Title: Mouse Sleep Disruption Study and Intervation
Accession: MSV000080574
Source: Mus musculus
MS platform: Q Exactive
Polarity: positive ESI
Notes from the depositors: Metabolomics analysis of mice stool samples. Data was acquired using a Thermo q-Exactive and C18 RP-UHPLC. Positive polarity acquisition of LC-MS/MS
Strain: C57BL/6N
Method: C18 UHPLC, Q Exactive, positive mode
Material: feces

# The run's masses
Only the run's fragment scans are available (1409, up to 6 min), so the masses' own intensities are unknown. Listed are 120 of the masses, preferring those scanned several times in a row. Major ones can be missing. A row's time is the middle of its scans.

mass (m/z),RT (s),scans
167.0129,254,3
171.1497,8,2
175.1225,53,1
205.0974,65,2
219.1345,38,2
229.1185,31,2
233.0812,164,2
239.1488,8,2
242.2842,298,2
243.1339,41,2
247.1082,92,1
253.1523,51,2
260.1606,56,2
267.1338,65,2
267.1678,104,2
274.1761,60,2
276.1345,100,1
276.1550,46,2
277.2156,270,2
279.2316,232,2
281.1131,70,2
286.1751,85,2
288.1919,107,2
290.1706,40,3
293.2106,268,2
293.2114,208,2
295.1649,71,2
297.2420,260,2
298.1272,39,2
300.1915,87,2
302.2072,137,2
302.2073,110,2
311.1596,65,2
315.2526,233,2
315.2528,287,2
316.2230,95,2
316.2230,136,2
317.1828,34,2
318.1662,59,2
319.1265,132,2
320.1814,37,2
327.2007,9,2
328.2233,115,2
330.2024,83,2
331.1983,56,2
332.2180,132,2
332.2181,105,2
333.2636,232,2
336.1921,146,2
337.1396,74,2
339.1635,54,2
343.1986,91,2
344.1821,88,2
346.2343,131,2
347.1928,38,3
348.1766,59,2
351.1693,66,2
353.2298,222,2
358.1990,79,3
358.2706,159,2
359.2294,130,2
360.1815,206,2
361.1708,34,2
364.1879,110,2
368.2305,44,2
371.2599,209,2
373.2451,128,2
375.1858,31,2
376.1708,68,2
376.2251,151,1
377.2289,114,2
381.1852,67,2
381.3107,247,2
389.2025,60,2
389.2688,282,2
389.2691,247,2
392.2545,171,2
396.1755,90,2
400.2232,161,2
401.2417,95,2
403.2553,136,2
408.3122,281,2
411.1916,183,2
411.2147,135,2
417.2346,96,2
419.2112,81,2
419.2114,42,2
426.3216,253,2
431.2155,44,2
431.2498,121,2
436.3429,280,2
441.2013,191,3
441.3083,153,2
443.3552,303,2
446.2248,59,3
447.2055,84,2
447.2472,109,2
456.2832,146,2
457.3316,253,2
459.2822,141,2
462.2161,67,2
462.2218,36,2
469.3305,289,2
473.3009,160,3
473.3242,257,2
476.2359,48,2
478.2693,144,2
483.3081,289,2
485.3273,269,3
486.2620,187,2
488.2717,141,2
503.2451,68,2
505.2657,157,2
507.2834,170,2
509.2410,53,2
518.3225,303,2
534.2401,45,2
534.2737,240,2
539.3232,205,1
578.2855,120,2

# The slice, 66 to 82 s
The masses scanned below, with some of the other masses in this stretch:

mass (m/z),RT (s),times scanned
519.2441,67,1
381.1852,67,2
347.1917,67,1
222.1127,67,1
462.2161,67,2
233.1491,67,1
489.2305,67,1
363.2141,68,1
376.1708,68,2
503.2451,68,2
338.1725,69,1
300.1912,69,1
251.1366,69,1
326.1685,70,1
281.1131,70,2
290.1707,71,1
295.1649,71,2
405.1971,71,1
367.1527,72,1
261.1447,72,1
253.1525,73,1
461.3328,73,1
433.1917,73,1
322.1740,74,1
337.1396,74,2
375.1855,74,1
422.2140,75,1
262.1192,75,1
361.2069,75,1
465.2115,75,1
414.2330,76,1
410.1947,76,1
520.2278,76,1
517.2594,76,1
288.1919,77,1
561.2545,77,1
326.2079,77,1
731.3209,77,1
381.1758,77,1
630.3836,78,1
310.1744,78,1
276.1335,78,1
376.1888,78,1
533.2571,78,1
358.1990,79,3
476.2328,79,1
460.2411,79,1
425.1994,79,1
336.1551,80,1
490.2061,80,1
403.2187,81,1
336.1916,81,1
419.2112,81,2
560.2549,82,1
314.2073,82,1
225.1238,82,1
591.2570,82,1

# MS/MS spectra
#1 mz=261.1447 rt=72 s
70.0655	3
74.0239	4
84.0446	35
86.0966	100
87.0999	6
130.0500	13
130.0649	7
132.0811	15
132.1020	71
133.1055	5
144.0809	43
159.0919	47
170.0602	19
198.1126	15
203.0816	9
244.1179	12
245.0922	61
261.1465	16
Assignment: [M+H]+ of C11H20N2O5; a weak lead is gamma-Glutamylleucine, CC(C)CC(NC(=O)CCC(N)C(=O)O)C(=O)O or something close to it. Confidence 0.52. Likely class: Carboxylic acids and derivatives.
Peak formulas, by exact mass:
- 84.0446 = C4H6NO+
- 86.0966 = C5H12N+
- 130.0500 = C5H8NO3+
- 130.0649 = C9H8N+
- 132.0811 = C9H10N+
- 132.1020 = C6H14NO2+
- 144.0809 = C10H10N+
- 159.0919 = C10H11N2+
- 198.1126 = C10H16NO3+ loss of CH5NO2
- 244.1179 = C11H18NO5+ loss of NH3
- 261.1465 = C11H21N2O5+ (precursor)

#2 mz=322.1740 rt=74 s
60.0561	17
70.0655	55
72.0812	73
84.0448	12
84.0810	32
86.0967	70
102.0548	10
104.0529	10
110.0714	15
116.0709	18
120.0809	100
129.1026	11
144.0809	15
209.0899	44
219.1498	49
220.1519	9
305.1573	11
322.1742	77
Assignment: Likely formula C14H25N3O4 ([M+Na]+, ion C14H25N3NaO4+). Another ion of the same compound would help confirm this. Confidence 0.85.
Peak formulas, by exact mass:
- 70.0655 = C4H8N+
- 72.0812 = C4H10N+
- 84.0448 = C4H6NO+
- 84.0810 = C5H10N+
- 86.0967 = C5H12N+
- 102.0548 = C4H8NO2+
- 110.0714 = C5H8N3+
- 116.0709 = C5H10NO2+
- 129.1026 = C6H13N2O+
- 144.0809 = C10H10N+
- 209.0899 = C8H14N2NaO3+
- 219.1498 = C13H19N2O+
- 322.1742 = C14H25N3NaO4+ (precursor)

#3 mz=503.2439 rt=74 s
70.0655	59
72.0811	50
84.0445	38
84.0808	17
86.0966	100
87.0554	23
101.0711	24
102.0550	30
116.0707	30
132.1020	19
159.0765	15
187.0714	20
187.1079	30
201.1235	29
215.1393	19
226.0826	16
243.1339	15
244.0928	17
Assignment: Fragments with one fitting formula: 159.0765 C6H11N2O3+, 116.0707 C5H10NO2+, 102.0550 C4H8NO2+, 101.0711 C4H9N2O+, 87.0554 C3H7N2O+, 86.0966 C5H12N+, 84.0808 C5H10N+, 84.0445 C4H6NO+, 72.0811 C4H10N+, 70.0655 C4H8N+. Possible markers: 86.0966 (leucine or isoleucine immonium), 84.0808 (lysine or pipecolate immonium), 84.0445 (glutamate or glutamine fragment). Formula candidates: C19H39N2O13+ 0.11. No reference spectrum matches.

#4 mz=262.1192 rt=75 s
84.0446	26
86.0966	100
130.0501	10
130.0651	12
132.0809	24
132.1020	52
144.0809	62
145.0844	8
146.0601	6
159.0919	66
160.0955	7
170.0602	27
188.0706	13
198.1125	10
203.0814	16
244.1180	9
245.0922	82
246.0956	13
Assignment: Likely Trp-gly, NC(Cc1c[nH]c2ccccc12)C(=O)NCC(=O)O or a close isomer (C13H15N3O3, [M+H]+). Confidence 0.78. Likely class: Carboxylic acids and derivatives.
Peak formulas, by exact mass:
- 84.0446 = C4H6NO+
- 86.0966 = C5H12N+
- 130.0501 = C5H8NO3+
- 130.0651 = C9H8N+
- 132.0809 = C9H10N+
- 144.0809 = C10H10N+
- 146.0601 = C9H8NO+
- 159.0919 = C10H11N2+
- 170.0602 = C11H8NO+ loss of C2H8N2O2
- 188.0706 = C11H10NO2+ loss of C2H6N2O
- 203.0814 = C11H11N2O2+ loss of C2H5NO
- 245.0922 = C13H13N2O3+ loss of NH3

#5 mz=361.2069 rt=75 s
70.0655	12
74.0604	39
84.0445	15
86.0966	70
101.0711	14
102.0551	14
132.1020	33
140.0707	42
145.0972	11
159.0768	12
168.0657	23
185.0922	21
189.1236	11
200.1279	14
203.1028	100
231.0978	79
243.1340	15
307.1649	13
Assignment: Likely formula C15H28N4O6 ([M+H]+, ion C15H29N4O6+). A better scan would help confirm this. Confidence 0.70.
Peak formulas, by exact mass:
- 70.0655 = C4H8N+
- 74.0604 = C3H8NO+
- 84.0445 = C4H6NO+
- 86.0966 = C5H12N+
- 101.0711 = C4H9N2O+
- 102.0551 = C4H8NO2+
- 132.1020 = C6H14NO2+
- 140.0707 = C7H10NO2+
- 145.0972 = C6H13N2O2+
- 159.0768 = C6H11N2O3+
- 168.0657 = C8H10NO3+
- 185.0922 = C8H13N2O3+
- 189.1236 = C8H17N2O3+
- 200.1279 = C10H18NO3+
- 203.1028 = C8H15N2O4+
- 231.0978 = C9H15N2O5+
- 243.1340 = C11H19N2O4+
Candidates for C15H28N4O6 [M+H]+, with the chance of each:
- Thr-Gln-Leu, CC(C)CC(NC(=O)C(CCC(N)=O)NC(=O)C(N)C(C)O)C(=O)O 0.11
- Thr-Gln-Ile, CCC(C)C(NC(=O)C(CCC(N)=O)NC(=O)C(N)C(C)O)C(=O)O 0.06
- not listed 0.83

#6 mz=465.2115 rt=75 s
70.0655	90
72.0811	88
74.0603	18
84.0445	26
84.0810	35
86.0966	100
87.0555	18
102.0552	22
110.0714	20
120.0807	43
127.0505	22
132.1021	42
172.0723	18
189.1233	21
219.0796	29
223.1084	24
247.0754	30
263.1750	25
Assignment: Fragments with one fitting formula: 102.0552 C4H8NO2+, 87.0555 C3H7N2O+, 86.0966 C5H12N+, 84.0810 C5H10N+, 84.0445 C4H6NO+, 74.0603 C3H8NO+, 72.0811 C4H10N+, 70.0655 C4H8N+. Possible markers: 86.0966 (leucine or isoleucine immonium), 84.0810 (lysine or pipecolate immonium), 84.0445 (glutamate or glutamine fragment). No confident formula. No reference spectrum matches.

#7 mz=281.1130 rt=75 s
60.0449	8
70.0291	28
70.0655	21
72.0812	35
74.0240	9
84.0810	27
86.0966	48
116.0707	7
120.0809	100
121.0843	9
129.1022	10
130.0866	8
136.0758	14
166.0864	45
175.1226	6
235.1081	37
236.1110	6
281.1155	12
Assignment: Likely Asp-Phe, NC(CC(=O)O)C(=O)NC(Cc1ccccc1)C(=O)O or a close isomer (C13H16N2O5, [M+H]+). Confidence 0.74.
Peak formulas, by exact mass:
- 60.0449 = C2H6NO+
- 70.0291 = C3H4NO+
- 70.0655 = C4H8N+
- 72.0812 = C4H10N+
- 74.0240 = C2H4NO2+
- 84.0810 = C5H10N+
- 86.0966 = C5H12N+
- 116.0707 = C5H10NO2+
- 129.1022 = C6H13N2O+
- 130.0866 = C6H12NO2+
- 136.0758 = C8H10NO+
- 166.0864 = C9H12NO2+
- 175.1226 = C11H15N2+
- 235.1081 = C12H15N2O3+ loss of CH2O2
- 281.1155 = C13H17N2O5+ (precursor)
Candidates for C13H16N2O5 [M+H]+, with the chance of each:
- Asp-Phe, NC(CC(=O)O)C(=O)NC(Cc1ccccc1)C(=O)O 0.47
- beta-aspartyl-phenylalanine, NC(CC(=O)NC(Cc1ccccc1)C(=O)O)C(=O)O 0.08
- not listed 0.45

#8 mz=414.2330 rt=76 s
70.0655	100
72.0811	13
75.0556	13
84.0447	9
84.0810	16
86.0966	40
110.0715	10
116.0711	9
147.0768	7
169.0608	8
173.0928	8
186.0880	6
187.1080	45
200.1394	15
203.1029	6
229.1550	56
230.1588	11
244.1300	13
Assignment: Tentative composition C18H32N5O6+. Confidence 0.56.
Peak formulas, by exact mass:
- 70.0655 = C4H8N+
- 72.0811 = C4H10N+
- 75.0556 = C2H7N2O+
- 84.0447 = C4H6NO+
- 84.0810 = C5H10N+
- 86.0966 = C5H12N+
- 110.0715 = C5H8N3+
- 116.0711 = C5H10NO2+
- 147.0768 = C5H11N2O3+
- 169.0608 = C7H9N2O3+
- 173.0928 = C7H13N2O3+
- 186.0880 = C7H12N3O3+
- 187.1080 = C8H15N2O3+
- 200.1394 = C9H18N3O2+
- 203.1029 = C8H15N2O4+
- 229.1550 = C11H21N2O3+
- 244.1300 = C10H18N3O4+

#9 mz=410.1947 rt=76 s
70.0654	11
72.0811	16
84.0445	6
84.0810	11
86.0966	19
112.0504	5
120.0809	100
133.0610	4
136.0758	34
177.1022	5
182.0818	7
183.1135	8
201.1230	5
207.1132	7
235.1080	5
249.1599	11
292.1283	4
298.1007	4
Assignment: Tentative composition C19H28N3O7+. A better scan would help confirm this. Confidence 0.69.
Peak formulas, by exact mass:
- 70.0654 = C4H8N+
- 72.0811 = C4H10N+
- 84.0445 = C4H6NO+
- 84.0810 = C5H10N+
- 86.0966 = C5H12N+
- 112.0504 = C4H6N3O+
- 133.0610 = C4H9N2O3+
- 136.0758 = C8H10NO+
- 177.1022 = C10H13N2O+
- 182.0818 = C9H12NO3+
- 183.1135 = C9H15N2O2+
- 201.1230 = C9H17N2O3+
- 207.1132 = C11H15N2O2+
- 235.1080 = C12H15N2O3+
- 249.1599 = C14H21N2O2+
- 292.1283 = C14H18N3O4+
Candidates for C19H27N3O7 [M+H]+, with the chance of each:
- Val-Glu-Tyr, CC(C)C(N)C(=O)NC(CCC(=O)O)C(=O)NC(Cc1ccc(O)cc1)C(=O)O 0.10
- Glu-Val-Tyr, CC(C)C(NC(=O)C(N)CCC(=O)O)C(=O)NC(Cc1ccc(O)cc1)C(=O)O 0.05
- not listed 0.85

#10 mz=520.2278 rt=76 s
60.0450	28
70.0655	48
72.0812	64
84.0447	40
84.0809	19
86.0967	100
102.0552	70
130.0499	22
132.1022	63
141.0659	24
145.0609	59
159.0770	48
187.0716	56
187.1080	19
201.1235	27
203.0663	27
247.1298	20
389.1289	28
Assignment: Likely formula C20H33N5O11 ([M+H]+, ion C20H34N5O11+). A better scan would help confirm this. Confidence 0.88.
Peak formulas, by exact mass:
- 60.0450 = C2H6NO+
- 70.0655 = C4H8N+
- 72.0812 = C4H10N+
- 84.0447 = C4H6NO+
- 84.0809 = C5H10N+
- 86.0967 = C5H12N+
- 102.0552 = C4H8NO2+
- 130.0499 = C5H8NO3+
- 132.1022 = C6H14NO2+
- 141.0659 = C6H9N2O2+
- 145.0609 = C5H9N2O3+
- 159.0770 = C6H11N2O3+
- 187.0716 = C7H11N2O4+
- 187.1080 = C8H15N2O3+
- 201.1235 = C9H17N2O3+
- 203.0663 = C7H11N2O5+
- 247.1298 = C10H19N2O5+
- 389.1289 = C14H21N4O9+

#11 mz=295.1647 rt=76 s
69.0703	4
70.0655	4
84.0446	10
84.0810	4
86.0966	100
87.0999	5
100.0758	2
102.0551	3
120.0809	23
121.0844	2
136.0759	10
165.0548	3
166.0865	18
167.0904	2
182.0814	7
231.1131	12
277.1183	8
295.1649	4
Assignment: [M+H]+ of C15H22N2O4; a weak lead is H-Leu-Tyr-OH, CC(C)CC(N)C(=O)NC(Cc1ccc(O)cc1)C(=O)O or something close to it. Confidence 0.55. Likely class: Carboxylic acids and derivatives.
Peak formulas, by exact mass:
- 69.0703 = C5H9+
- 84.0446 = C4H6NO+
- 86.0966 = C5H12N+
- 136.0759 = C8H10NO+
- 166.0865 = C9H12NO2+
- 182.0814 = C9H12NO3+
- 231.1131 = C13H15N2O2+
- 295.1649 = C15H23N2O4+ (precursor)

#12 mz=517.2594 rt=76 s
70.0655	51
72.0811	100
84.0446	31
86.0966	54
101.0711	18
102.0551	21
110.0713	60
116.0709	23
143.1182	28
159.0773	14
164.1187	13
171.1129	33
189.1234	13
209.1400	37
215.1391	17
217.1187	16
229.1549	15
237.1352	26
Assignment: Fragments with one fitting formula: 116.0709 C5H10NO2+, 102.0551 C4H8NO2+, 101.0711 C4H9N2O+, 86.0966 C5H12N+, 84.0446 C4H6NO+, 72.0811 C4H10N+, 70.0655 C4H8N+. Possible markers: 86.0966 (leucine or isoleucine immonium), 84.0446 (glutamate or glutamine fragment), 70.0655 (proline immonium). No confident formula. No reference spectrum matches.

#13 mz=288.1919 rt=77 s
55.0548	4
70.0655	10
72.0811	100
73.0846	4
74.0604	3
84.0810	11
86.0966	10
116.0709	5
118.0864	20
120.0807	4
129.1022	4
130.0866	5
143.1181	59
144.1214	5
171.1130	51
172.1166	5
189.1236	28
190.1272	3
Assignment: [M+H]+ of C13H25N3O4; a weak lead is Val-Ala-Val, CC(NC(=O)C(N)C(C)C)C(=O)NC(C(=O)O)C(C)C or something close to it. Confidence 0.52.
Peak formulas, by exact mass:
- 70.0655 = C4H8N+
- 72.0811 = C4H10N+
- 84.0810 = C5H10N+
- 86.0966 = C5H12N+
- 116.0709 = C5H10NO2+
- 118.0864 = C5H12NO2+
- 129.1022 = C6H13N2O+
- 130.0866 = C6H12NO2+
- 143.1181 = C7H15N2O+
- 171.1130 = C8H15N2O2+
- 189.1236 = C8H17N2O3+ loss of C5H9NO

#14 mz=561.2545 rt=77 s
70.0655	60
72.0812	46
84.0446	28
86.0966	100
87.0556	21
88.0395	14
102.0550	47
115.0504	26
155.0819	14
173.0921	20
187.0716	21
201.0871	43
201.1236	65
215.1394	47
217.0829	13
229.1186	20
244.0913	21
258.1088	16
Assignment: Fragments with one fitting formula: 173.0921 C7H13N2O3+, 102.0550 C4H8NO2+, 88.0395 C3H6NO2+, 87.0556 C3H7N2O+, 86.0966 C5H12N+, 84.0446 C4H6NO+, 72.0812 C4H10N+, 70.0655 C4H8N+. Possible markers: 86.0966 (leucine or isoleucine immonium), 84.0446 (glutamate or glutamine fragment), 70.0655 (proline immonium). No confident formula. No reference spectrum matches.

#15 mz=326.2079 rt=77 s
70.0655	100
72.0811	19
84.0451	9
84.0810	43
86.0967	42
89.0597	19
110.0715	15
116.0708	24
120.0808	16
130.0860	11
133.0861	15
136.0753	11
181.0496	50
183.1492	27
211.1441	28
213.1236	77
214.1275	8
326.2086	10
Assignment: [M+H]+ of C16H27N3O4; a weak lead is Ile-Pro-Pro, CCC(C)C(N)C(=O)N1CCCC1C(=O)N1CCCC1C(=O)O or something close to it. Confidence 0.53. Likely class: Polypeptides.
Peak formulas, by exact mass:
- 70.0655 = C4H8N+
- 72.0811 = C4H10N+
- 84.0451 = C4H6NO+
- 84.0810 = C5H10N+
- 86.0967 = C5H12N+
- 110.0715 = C5H8N3+
- 116.0708 = C5H10NO2+
- 130.0860 = C6H12NO2+
- 136.0753 = C8H10NO+
- 181.0496 = C9H9O4+
- 183.1492 = C10H19N2O+
- 211.1441 = C11H19N2O2+
- 213.1236 = C10H17N2O3+
- 326.2086 = C16H28N3O4+ (precursor)

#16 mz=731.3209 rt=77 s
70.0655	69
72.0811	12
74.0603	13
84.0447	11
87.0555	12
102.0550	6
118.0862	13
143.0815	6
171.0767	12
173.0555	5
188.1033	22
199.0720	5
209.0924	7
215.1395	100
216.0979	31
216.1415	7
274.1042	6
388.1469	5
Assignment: Likely formula C29H46N8O14 ([M+H]+, ion C29H47N8O14+). Confidence 0.77.
Peak formulas, by exact mass:
- 70.0655 = C4H8N+
- 72.0811 = C4H10N+
- 74.0603 = C3H8NO+
- 84.0447 = C4H6NO+
- 87.0555 = C3H7N2O+
- 102.0550 = C4H8NO2+
- 118.0862 = C5H12NO2+
- 143.0815 = C6H11N2O2+
- 171.0767 = C7H11N2O3+
- 173.0555 = C6H9N2O4+
- 188.1033 = C7H14N3O3+
- 209.0924 = C10H13N2O3+
- 215.1395 = C10H19N2O3+
- 216.0979 = C8H14N3O4+

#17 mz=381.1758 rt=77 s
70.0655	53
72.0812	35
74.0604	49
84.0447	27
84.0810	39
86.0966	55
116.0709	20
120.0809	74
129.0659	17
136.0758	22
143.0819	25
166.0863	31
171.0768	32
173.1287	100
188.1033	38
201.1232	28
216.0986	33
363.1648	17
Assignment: [M+H]+ of C17H24N4O6; a weak lead is Asn-Thr-Phe, CC(O)C(NC(=O)C(N)CC(N)=O)C(=O)NC(Cc1ccccc1)C(=O)O or something close to it. A better scan would help confirm this. Confidence 0.58.
Peak formulas, by exact mass:
- 70.0655 = C4H8N+
- 72.0812 = C4H10N+
- 74.0604 = C3H8NO+
- 84.0447 = C4H6NO+
- 84.0810 = C5H10N+
- 86.0966 = C5H12N+
- 116.0709 = C5H10NO2+
- 129.0659 = C5H9N2O2+
- 136.0758 = C8H10NO+
- 143.0819 = C6H11N2O2+
- 166.0863 = C9H12NO2+
- 171.0768 = C7H11N2O3+
- 173.1287 = C8H17N2O2+
- 188.1033 = C7H14N3O3+
- 201.1232 = C9H17N2O3+
- 216.0986 = C8H14N3O4+
- 363.1648 = C17H23N4O5+ loss of H2O

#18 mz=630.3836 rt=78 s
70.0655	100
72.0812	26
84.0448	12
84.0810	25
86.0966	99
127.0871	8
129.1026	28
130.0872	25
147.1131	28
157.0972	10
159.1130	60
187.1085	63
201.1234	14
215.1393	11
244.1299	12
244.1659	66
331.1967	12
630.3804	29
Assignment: Likely formula C28H51N7O9 ([M+H]+, ion C28H52N7O9+). Confidence 0.85.
Peak formulas, by exact mass:
- 70.0655 = C4H8N+
- 72.0812 = C4H10N+
- 84.0448 = C4H6NO+
- 84.0810 = C5H10N+
- 86.0966 = C5H12N+
- 127.0871 = C6H11N2O+
- 129.1026 = C6H13N2O+
- 130.0872 = C6H12NO2+
- 147.1131 = C6H15N2O2+
- 157.0972 = C7H13N2O2+
- 159.1130 = C7H15N2O2+
- 187.1085 = C8H15N2O3+
- 201.1234 = C9H17N2O3+
- 215.1393 = C10H19N2O3+
- 244.1659 = C11H22N3O3+
- 331.1967 = C14H27N4O5+
- 630.3804 = C28H52N7O9+ (precursor)

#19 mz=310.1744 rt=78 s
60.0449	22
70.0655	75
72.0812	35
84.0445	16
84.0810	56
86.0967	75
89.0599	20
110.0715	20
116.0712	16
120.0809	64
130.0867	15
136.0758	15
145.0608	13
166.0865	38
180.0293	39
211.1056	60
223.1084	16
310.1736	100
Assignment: Appears at about the same time as scan 13, and the two masses fit one molecule, C13H25N3O4, as [M+H]+ there and [M+Na]+ here. So this ion is probably C13H25N3NaO4+.
Peak formulas, by exact mass:
- 60.0449 = C2H6NO+
- 70.0655 = C4H8N+
- 72.0812 = C4H10N+
- 84.0445 = C4H6NO+
- 84.0810 = C5H10N+
- 86.0967 = C5H12N+
- 89.0599 = C4H9O2+
- 110.0715 = C5H8N3+
- 116.0712 = C5H10NO2+
- 130.0867 = C6H12NO2+
- 136.0758 = C8H10NO+
- 145.0608 = C5H9N2O3+
- 166.0865 = C9H12NO2+
- 211.1056 = C8H16N2NaO3+ loss of C5H9NO
- 223.1084 = C11H15N2O3+
- 310.1736 = C13H25N3NaO4+ (precursor)

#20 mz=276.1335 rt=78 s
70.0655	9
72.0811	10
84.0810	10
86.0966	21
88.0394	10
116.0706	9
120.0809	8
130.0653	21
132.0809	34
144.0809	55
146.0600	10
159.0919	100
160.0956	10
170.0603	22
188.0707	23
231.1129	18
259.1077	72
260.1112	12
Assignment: Likely tryptophylalanine, CC(NC(=O)C(N)Cc1c[nH]c2ccccc12)C(=O)O or a close isomer (C14H17N3O3, [M+H]+). Confidence 0.73. Likely class: Carboxylic acids and derivatives.
Peak formulas, by exact mass:
- 70.0655 = C4H8N+
- 72.0811 = C4H10N+
- 84.0810 = C5H10N+
- 86.0966 = C5H12N+
- 88.0394 = C3H6NO2+
- 116.0706 = C5H10NO2+
- 130.0653 = C9H8N+
- 132.0809 = C9H10N+
- 144.0809 = C10H10N+
- 146.0600 = C9H8NO+
- 159.0919 = C10H11N2+
- 170.0603 = C11H8NO+
- 188.0707 = C11H10NO2+ loss of C3H8N2O
- 231.1129 = C13H15N2O2+ loss of CH3NO
- 259.1077 = C14H15N2O3+ loss of NH3

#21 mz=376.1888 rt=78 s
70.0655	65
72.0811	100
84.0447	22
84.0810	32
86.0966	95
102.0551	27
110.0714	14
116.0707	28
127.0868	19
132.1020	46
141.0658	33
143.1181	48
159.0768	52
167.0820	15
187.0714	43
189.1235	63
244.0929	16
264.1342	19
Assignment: Tentative composition C19H26N3O5+. This spectrum alone may not be enough to confirm it. Confidence 0.52.
Peak formulas, by exact mass:
- 70.0655 = C4H8N+
- 72.0811 = C4H10N+
- 84.0447 = C4H6NO+
- 84.0810 = C5H10N+
- 86.0966 = C5H12N+
- 102.0551 = C4H8NO2+
- 110.0714 = C5H8N3+
- 116.0707 = C5H10NO2+
- 127.0868 = C6H11N2O+
- 132.1020 = C6H14NO2+
- 141.0658 = C6H9N2O2+
- 143.1181 = C7H15N2O+
- 159.0768 = C6H11N2O3+
- 167.0820 = C8H11N2O2+
- 187.0714 = C7H11N2O4+
- 189.1235 = C8H17N2O3+
- 244.0929 = C9H14N3O5+
- 264.1342 = C13H18N3O3+
Candidates for C19H25N3O5 [M+H]+, with the chance of each:
- CCC(C)C(NC(=O)CC1NC(=O)C(Cc2ccccc2)NC1=O)C(=O)O 0.15
- not listed 0.85

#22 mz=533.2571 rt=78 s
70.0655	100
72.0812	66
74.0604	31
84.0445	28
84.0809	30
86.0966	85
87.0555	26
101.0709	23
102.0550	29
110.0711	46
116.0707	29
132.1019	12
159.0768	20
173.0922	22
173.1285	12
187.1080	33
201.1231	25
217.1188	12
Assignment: Fragments with one fitting formula: 116.0707 C5H10NO2+, 110.0711 C5H8N3+, 102.0550 C4H8NO2+, 101.0709 C4H9N2O+, 87.0555 C3H7N2O+, 86.0966 C5H12N+, 84.0809 C5H10N+, 84.0445 C4H6NO+, 74.0604 C3H8NO+, 72.0812 C4H10N+, 70.0655 C4H8N+. Possible markers: 110.0711 (histidine immonium), 86.0966 (leucine or isoleucine immonium), 84.0809 (lysine or pipecolate immonium). No confident formula. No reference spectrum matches.

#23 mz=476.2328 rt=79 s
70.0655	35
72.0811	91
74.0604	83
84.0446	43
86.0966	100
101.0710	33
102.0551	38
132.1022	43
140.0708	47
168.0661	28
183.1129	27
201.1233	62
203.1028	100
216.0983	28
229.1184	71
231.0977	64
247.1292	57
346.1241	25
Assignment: Tentative composition C19H34N5O9+. Confidence 0.53.
Peak formulas, by exact mass:
- 70.0655 = C4H8N+
- 72.0811 = C4H10N+
- 74.0604 = C3H8NO+
- 84.0446 = C4H6NO+
- 86.0966 = C5H12N+
- 101.0710 = C4H9N2O+
- 102.0551 = C4H8NO2+
- 132.1022 = C6H14NO2+
- 140.0708 = C7H10NO2+
- 168.0661 = C8H10NO3+
- 183.1129 = C9H15N2O2+
- 201.1233 = C9H17N2O3+
- 203.1028 = C8H15N2O4+
- 216.0983 = C8H14N3O4+
- 229.1184 = C10H17N2O4+
- 231.0977 = C9H15N2O5+
- 247.1292 = C10H19N2O5+
- 346.1241 = C13H20N3O8+

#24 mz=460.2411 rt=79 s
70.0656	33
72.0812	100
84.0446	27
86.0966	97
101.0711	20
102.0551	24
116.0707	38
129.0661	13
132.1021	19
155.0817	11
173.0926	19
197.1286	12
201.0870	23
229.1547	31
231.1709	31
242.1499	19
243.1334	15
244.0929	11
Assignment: Likely formula C19H33N5O8 ([M+H]+, ion C19H34N5O8+). A better scan would help confirm this. Confidence 0.81.
Peak formulas, by exact mass:
- 70.0656 = C4H8N+
- 72.0812 = C4H10N+
- 84.0446 = C4H6NO+
- 86.0966 = C5H12N+
- 101.0711 = C4H9N2O+
- 102.0551 = C4H8NO2+
- 116.0707 = C5H10NO2+
- 129.0661 = C5H9N2O2+
- 132.1021 = C6H14NO2+
- 155.0817 = C7H11N2O2+
- 173.0926 = C7H13N2O3+
- 197.1286 = C10H17N2O2+
- 201.0870 = C8H13N2O4+
- 229.1547 = C11H21N2O3+
- 231.1709 = C11H23N2O3+
- 242.1499 = C11H20N3O3+
- 243.1334 = C11H19N2O4+
- 244.0929 = C9H14N3O5+

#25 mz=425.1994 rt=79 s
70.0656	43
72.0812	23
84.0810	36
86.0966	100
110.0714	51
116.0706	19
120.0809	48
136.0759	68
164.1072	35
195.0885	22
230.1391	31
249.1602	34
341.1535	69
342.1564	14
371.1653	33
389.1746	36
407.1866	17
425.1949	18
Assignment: Likely formula C17H30N4O7 ([M+Na]+, ion C17H30N4NaO7+). Another ion of the same compound would help confirm this. Confidence 0.84.
Peak formulas, by exact mass:
- 70.0656 = C4H8N+
- 72.0812 = C4H10N+
- 84.0810 = C5H10N+
- 86.0966 = C5H12N+
- 110.0714 = C5H8N3+
- 116.0706 = C5H10NO2+
- 136.0759 = C8H10NO+
- 164.1072 = C10H14NO+
- 230.1391 = C11H20NO4+
- 249.1602 = C14H21N2O2+

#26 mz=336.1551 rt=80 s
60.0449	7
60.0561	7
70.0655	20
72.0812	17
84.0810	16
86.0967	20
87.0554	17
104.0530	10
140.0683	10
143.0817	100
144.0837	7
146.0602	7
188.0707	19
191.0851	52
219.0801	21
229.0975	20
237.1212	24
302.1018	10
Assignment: Likely formula C16H21N3O5 ([M+H]+, ion C16H22N3O5+). A better scan would help confirm this. Confidence 0.87.
Peak formulas, by exact mass:
- 60.0449 = C2H6NO+
- 70.0655 = C4H8N+
- 72.0812 = C4H10N+
- 84.0810 = C5H10N+
- 86.0967 = C5H12N+
- 87.0554 = C3H7N2O+
- 143.0817 = C6H11N2O2+
- 146.0602 = C9H8NO+
- 188.0707 = C11H10NO2+
- 191.0851 = C15H11+
- 219.0801 = C14H9N3+•
- 229.0975 = C13H13N2O2+

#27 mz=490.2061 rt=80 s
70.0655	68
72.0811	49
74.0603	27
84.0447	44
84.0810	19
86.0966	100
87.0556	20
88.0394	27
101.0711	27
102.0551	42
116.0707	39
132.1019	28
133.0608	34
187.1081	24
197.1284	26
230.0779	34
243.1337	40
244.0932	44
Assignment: Fragments with one fitting formula: 116.0707 C5H10NO2+, 102.0551 C4H8NO2+, 101.0711 C4H9N2O+, 88.0394 C3H6NO2+, 87.0556 C3H7N2O+, 86.0966 C5H12N+, 84.0810 C5H10N+, 84.0447 C4H6NO+, 74.0603 C3H8NO+, 72.0811 C4H10N+, 70.0655 C4H8N+. Possible markers: 86.0966 (leucine or isoleucine immonium), 84.0810 (lysine or pipecolate immonium), 84.0447 (glutamate or glutamine fragment). No confident formula. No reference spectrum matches.

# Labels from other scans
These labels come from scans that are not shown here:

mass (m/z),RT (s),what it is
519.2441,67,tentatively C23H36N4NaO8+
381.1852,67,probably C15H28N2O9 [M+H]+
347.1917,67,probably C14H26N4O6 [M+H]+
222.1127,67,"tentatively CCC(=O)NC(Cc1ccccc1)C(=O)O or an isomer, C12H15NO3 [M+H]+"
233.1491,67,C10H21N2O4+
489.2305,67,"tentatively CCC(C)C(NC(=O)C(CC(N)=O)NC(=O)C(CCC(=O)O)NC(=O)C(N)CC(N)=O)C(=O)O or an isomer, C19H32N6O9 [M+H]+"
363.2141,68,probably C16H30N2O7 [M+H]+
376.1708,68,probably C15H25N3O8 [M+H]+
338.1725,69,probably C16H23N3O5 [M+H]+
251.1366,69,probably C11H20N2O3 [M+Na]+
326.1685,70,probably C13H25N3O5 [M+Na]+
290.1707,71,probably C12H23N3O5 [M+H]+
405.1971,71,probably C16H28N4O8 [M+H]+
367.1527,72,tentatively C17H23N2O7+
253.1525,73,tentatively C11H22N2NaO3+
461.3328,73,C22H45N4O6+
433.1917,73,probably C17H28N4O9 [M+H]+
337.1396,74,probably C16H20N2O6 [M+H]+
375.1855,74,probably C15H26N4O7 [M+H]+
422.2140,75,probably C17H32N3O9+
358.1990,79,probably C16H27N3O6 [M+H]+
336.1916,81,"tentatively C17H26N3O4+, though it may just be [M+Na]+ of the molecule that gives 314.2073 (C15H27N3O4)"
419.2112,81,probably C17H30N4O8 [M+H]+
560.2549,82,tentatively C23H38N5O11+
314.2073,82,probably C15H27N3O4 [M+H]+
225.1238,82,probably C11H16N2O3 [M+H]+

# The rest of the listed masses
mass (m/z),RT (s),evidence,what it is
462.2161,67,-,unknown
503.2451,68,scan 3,unknown
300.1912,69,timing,probably [M+H]+ of the molecule that gives 322.1740 (C14H25N3O4)
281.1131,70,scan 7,"likely Asp-Phe or an isomer, C13H16N2O5 [M+H]+"
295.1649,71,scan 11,"tentatively H-Leu-Tyr-OH or an isomer, C15H22N2O4 [M+H]+"
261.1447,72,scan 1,"tentatively gamma-Glutamylleucine or an isomer, C11H20N2O5 [M+H]+"
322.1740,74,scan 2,probably C14H25N3O4 [M+Na]+
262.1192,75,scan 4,"likely Trp-gly or an isomer, C13H15N3O3 [M+H]+"
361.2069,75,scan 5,probably C15H28N4O6 [M+H]+
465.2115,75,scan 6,unknown
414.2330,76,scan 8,tentatively C18H32N5O6+
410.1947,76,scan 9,tentatively C19H28N3O7+
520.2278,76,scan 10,probably C20H33N5O11 [M+H]+
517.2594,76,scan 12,unknown
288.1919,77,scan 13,"tentatively Val-Ala-Val or an isomer, C13H25N3O4 [M+H]+"
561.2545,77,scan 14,unknown
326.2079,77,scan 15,"tentatively Ile-Pro-Pro or an isomer, C16H27N3O4 [M+H]+"
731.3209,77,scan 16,probably C29H46N8O14 [M+H]+
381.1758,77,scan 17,"tentatively Asn-Thr-Phe or an isomer, C17H24N4O6 [M+H]+"
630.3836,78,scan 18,probably C28H51N7O9 [M+H]+
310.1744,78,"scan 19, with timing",probably [M+Na]+ of the molecule that gives 288.1919 (tentatively Val-Ala-Val or an isomer)
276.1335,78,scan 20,"likely tryptophylalanine or an isomer, C14H17N3O3 [M+H]+"
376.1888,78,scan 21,tentatively C19H26N3O5+
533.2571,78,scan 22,unknown
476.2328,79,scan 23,tentatively C19H34N5O9+
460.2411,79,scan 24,probably C19H33N5O8 [M+H]+
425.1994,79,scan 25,probably C17H30N4O7 [M+Na]+
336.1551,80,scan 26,probably C16H21N3O5 [M+H]+
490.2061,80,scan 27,unknown
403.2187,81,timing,probably [M+H]+ of the molecule that gives 425.1994 (C17H30N4O7)
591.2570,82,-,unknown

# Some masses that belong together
- At 74 s, 2 masses probably come from one molecule, C14H25N3O4: 322.1740 [M+Na]+ and 300.1912 [M+H]+.
- At 77 s, 2 masses probably come from one molecule, tentatively Val-Ala-Val or an isomer (C13H25N3O4): 288.1919 [M+H]+ and 310.1744 [M+Na]+.
- At 79 s, 2 masses probably come from one molecule, C17H30N4O7: 425.1994 [M+Na]+ and 403.2187 [M+H]+.